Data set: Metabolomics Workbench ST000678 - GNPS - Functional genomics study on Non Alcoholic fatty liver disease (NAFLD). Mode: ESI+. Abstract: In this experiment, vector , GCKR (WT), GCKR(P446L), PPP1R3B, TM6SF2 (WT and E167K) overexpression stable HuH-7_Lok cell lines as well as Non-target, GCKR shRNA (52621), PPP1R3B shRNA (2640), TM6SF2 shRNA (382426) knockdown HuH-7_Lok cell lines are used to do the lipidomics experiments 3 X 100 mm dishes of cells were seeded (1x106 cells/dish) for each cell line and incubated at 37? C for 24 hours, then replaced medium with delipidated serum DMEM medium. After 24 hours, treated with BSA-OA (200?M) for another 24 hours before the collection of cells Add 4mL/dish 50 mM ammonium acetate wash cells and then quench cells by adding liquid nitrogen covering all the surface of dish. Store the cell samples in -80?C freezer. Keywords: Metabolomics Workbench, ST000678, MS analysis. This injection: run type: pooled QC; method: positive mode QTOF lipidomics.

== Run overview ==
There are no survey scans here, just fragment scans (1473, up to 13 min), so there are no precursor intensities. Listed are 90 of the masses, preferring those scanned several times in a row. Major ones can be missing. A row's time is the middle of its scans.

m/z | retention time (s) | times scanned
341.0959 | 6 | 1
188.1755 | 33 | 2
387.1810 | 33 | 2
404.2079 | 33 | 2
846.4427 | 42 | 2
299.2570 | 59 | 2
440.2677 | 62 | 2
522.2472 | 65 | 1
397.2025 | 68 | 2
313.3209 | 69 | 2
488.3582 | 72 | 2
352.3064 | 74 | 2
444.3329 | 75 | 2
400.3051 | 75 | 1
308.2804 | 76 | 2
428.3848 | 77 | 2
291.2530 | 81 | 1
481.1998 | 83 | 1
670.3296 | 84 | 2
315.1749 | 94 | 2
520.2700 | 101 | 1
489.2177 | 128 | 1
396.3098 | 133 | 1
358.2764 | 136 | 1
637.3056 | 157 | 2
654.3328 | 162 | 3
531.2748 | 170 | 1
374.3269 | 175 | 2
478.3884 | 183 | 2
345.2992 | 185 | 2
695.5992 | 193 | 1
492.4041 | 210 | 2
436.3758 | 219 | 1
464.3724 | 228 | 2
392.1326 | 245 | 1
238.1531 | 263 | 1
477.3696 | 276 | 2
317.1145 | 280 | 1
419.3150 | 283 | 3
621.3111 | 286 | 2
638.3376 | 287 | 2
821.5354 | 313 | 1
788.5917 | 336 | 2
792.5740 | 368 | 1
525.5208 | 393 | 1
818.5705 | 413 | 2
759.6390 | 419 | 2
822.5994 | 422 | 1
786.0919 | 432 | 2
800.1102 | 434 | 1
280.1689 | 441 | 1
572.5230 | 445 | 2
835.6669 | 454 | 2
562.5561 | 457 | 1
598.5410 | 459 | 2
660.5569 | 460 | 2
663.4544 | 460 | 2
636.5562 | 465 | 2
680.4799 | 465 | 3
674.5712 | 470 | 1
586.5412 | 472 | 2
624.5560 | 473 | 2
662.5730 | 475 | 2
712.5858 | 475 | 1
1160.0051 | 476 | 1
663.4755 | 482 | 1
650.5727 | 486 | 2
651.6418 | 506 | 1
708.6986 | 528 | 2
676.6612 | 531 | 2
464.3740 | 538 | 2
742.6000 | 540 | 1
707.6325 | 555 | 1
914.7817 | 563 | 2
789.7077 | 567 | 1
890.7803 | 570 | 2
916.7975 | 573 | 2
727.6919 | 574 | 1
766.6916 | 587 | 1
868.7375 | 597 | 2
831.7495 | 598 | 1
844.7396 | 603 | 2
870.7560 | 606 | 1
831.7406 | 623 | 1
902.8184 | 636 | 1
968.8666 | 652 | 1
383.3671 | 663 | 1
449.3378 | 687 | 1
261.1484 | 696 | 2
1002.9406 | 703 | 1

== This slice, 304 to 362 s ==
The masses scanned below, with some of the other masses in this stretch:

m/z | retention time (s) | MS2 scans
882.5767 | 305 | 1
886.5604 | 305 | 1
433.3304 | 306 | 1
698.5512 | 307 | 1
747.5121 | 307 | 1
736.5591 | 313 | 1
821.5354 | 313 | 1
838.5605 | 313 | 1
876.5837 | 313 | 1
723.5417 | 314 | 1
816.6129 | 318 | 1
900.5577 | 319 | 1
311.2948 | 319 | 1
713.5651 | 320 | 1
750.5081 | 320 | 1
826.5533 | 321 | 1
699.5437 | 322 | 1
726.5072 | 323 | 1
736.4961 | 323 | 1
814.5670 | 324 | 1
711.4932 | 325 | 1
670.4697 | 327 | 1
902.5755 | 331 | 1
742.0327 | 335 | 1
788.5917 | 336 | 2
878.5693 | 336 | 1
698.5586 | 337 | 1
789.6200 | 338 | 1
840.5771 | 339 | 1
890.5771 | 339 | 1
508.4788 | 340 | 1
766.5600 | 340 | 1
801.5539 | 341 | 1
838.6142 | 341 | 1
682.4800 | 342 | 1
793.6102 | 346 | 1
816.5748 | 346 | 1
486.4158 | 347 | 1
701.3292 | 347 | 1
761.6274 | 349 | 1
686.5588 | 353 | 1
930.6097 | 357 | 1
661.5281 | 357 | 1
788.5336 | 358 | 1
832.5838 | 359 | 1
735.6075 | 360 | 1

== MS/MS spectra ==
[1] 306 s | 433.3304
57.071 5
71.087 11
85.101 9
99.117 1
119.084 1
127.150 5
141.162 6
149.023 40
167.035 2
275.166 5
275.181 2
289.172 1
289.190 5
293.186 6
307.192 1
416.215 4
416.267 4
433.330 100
C27H45O4+; most likely C27H44O4 as [M+H]+. No structure assigned. A better scan would help confirm this. Estimated probability 0.89.
Fragment ions: m/z 433.330 C27H45O4+ (precursor) | m/z 167.035 C8H7O4+ | m/z 149.023 C8H5O3+ | m/z 85.101 C6H13+
Possible structures for C27H44O4 [M+H]+ (probability): 2-O-decyl 1-O-nonyl benzene-1,2-dicarboxylate, CCCCCCCCCCOC(=O)c1ccccc1C(=O)OCCCCCCCCC 0.11 | other 0.89

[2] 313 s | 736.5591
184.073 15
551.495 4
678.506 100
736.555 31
Tentative composition C44H71N7NaO+. A better scan would help confirm this. Estimated probability 0.78.
Fragment ions: m/z 736.555 C44H71N7NaO+ (precursor) | m/z 678.506 C42H65N5NaO+

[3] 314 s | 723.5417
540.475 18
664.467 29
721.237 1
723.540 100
Tentatively the lipid SM 34:2;O2 (C39H77N2O6P, [M+Na]+). Estimated probability 0.55.
Fragment ions: m/z 723.540 C39H77N2NaO6P+ (precursor) | m/z 664.467 C36H68NNaO6P+

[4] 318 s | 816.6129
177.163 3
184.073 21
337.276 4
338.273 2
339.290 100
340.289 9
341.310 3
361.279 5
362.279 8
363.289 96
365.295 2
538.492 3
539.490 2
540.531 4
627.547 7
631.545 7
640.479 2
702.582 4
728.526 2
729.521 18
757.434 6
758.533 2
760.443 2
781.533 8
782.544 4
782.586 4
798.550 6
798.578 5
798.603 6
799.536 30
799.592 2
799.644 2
Tentative composition C45H87NO9P+. A better scan would help confirm this. Estimated probability 0.77.
Fragment ions: m/z 798.603 C45H85NO8P+ | m/z 627.547 C38H76O4P+ | m/z 363.289 C23H39O3+ | m/z 339.290 C21H39O3+ | m/z 184.073 C5H15NO4P+

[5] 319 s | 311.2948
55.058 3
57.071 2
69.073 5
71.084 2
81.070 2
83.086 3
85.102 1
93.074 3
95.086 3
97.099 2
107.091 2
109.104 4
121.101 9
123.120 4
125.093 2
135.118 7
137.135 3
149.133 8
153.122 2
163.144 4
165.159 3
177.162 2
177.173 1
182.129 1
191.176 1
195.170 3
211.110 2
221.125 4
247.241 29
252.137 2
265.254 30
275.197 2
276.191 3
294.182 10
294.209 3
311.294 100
The ion is C20H39O2+.

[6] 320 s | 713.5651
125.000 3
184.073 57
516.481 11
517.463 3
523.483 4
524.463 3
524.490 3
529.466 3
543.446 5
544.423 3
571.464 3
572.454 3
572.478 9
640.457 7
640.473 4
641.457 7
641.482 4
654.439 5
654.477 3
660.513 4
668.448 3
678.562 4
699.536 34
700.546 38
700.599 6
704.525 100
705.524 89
Tentative composition C40H78N2O6P+.

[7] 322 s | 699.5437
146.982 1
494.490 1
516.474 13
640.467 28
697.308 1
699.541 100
C37H77N2NaO6P+; most likely C37H77N2O6P as [M+Na]+. No structure assigned. Estimated probability 0.96.
Fragment ions: m/z 699.541 C37H77N2NaO6P+ (precursor) | m/z 640.467 C34H68NNaO6P+ | m/z 516.474 C32H63NNaO2+

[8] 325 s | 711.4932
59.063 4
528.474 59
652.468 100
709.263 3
Tentative composition C42H67N2O7+. Another ion of the same compound would help confirm this. Estimated probability 0.80.
Fragment ions: m/z 652.468 C41H64O6+•

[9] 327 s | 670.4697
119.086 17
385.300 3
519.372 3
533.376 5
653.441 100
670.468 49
C40H64NO7+; most likely C40H60O7 as [M+NH4]+. No structure assigned. Estimated probability 0.79.
Fragment ions: m/z 670.468 C40H64NO7+ (precursor) | m/z 653.441 C40H61O7+ | m/z 119.086 C9H11+

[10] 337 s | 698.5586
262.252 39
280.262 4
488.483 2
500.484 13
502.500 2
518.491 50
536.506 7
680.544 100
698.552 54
Tentatively the lipid HexCer 34:2;O2 (C40H75NO8, [M+H]+). Estimated probability 0.52.
Fragment ions: m/z 698.552 C40H76NO8+ (precursor) | m/z 680.544 C40H74NO7+ | m/z 518.491 C34H64NO2+ | m/z 500.484 C34H62NO+ | m/z 262.252 C18H32N+

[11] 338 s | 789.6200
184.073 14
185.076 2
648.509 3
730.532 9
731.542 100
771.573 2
Tentative composition C44H87NO8P+. What was isolated is the M+1 isotope of that ion. Estimated probability 0.51.

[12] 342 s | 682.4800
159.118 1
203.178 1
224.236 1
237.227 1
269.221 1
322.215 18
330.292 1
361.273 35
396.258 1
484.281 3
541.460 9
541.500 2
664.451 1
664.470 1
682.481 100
Tentative composition C38H69NO7P+.
Fragment ions: m/z 682.481 C38H69NO7P+ (precursor) | m/z 541.500 C37H65O2+ | m/z 541.460 C36H61O3+ | m/z 484.281 C25H43NO6P+ | m/z 361.273 C23H37O3+

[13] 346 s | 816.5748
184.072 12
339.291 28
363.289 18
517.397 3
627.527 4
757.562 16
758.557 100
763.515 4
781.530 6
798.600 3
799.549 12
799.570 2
The ion is C44H83NO10P+. A better scan would help confirm this.

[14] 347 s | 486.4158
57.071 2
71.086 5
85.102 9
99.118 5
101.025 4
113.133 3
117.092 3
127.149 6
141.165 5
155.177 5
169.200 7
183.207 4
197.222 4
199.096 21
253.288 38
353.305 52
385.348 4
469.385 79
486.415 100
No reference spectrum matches. No formula scored well. By mass alone: 127.149 C9H19+, 85.102 C6H13+, 71.086 C5H11+.

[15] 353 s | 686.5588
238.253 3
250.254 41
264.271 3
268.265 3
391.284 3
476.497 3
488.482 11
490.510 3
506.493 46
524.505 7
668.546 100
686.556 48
Tentatively the lipid HexCer 33:1;O2 (C39H75NO8, [M+H]+). Estimated probability 0.57.
Fragment ions: m/z 686.556 C39H76NO8+ (precursor) | m/z 668.546 C39H74NO7+ | m/z 524.505 C33H66NO3+ | m/z 506.493 C33H64NO2+ | m/z 488.482 C33H62NO+ | m/z 250.254 C17H32N+

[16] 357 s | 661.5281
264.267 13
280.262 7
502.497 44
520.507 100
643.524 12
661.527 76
Probably PE-Cer 34:1;O2, C36H73N2O6P, as [M+H]+. Estimated probability 0.73.
Fragment ions: m/z 661.527 C36H74N2O6P+ (precursor) | m/z 520.507 C34H66NO2+ | m/z 502.497 C34H64NO+ | m/z 280.262 C18H34NO+ | m/z 264.267 C18H34N+

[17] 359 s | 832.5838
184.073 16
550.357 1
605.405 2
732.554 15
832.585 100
C48H83NO8P+; most likely C48H82NO8P as [M+H]+. No structure assigned. Estimated probability 0.78.
Fragment ions: m/z 832.585 C48H83NO8P+ (precursor) | m/z 184.073 C5H15NO4P+

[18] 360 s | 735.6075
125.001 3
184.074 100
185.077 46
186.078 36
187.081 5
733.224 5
Tentatively the lipid PC O-33:0 (C41H84NO7P, [M+H]+). What was isolated is the M+1 isotope of that ion. Estimated probability 0.53.

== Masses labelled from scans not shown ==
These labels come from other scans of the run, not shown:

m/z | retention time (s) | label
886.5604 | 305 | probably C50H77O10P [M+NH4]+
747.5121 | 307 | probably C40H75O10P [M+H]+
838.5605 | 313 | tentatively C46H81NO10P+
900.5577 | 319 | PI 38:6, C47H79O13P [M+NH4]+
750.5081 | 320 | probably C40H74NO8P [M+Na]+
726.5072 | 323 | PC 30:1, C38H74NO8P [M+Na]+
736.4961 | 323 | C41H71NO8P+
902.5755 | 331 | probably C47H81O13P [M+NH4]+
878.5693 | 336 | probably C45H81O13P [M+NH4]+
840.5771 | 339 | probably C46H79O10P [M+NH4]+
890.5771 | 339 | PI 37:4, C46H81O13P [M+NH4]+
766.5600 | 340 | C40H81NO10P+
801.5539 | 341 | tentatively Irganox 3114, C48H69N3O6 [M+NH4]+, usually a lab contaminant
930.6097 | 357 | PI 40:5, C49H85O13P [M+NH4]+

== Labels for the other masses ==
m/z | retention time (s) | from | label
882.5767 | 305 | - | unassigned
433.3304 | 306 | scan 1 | probably C27H44O4 [M+H]+
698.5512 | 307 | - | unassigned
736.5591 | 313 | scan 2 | tentatively C44H71N7NaO+
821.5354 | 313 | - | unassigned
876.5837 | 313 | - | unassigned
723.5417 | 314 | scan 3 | tentatively SM 34:2;O2, C39H77N2O6P [M+Na]+
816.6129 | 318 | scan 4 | tentatively C45H87NO9P+
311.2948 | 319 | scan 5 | probably C20H39O2+
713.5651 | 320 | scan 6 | tentatively C40H78N2O6P+
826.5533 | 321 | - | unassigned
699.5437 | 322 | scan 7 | probably C37H77N2O6P [M+Na]+
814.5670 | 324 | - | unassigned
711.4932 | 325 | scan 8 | tentatively C42H67N2O7+
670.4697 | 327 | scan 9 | probably C40H60O7 [M+NH4]+
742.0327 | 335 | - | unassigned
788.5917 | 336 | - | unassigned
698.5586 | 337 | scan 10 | tentatively HexCer 34:2;O2, C40H75NO8 [M+H]+
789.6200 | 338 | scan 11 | perhaps an isotope peak of C44H87NO8P+
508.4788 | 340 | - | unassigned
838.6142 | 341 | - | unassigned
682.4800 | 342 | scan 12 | tentatively C38H69NO7P+
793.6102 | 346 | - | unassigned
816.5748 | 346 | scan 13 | probably C44H83NO10P+
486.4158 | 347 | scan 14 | unassigned
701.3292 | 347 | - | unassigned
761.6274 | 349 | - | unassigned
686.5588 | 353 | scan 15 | tentatively HexCer 33:1;O2, C39H75NO8 [M+H]+
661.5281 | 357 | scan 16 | likely PE-Cer 34:1;O2, C36H73N2O6P [M+H]+
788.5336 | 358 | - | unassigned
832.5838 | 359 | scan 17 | probably C48H82NO8P [M+H]+
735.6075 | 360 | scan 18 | perhaps an isotope peak of C41H85NO7P+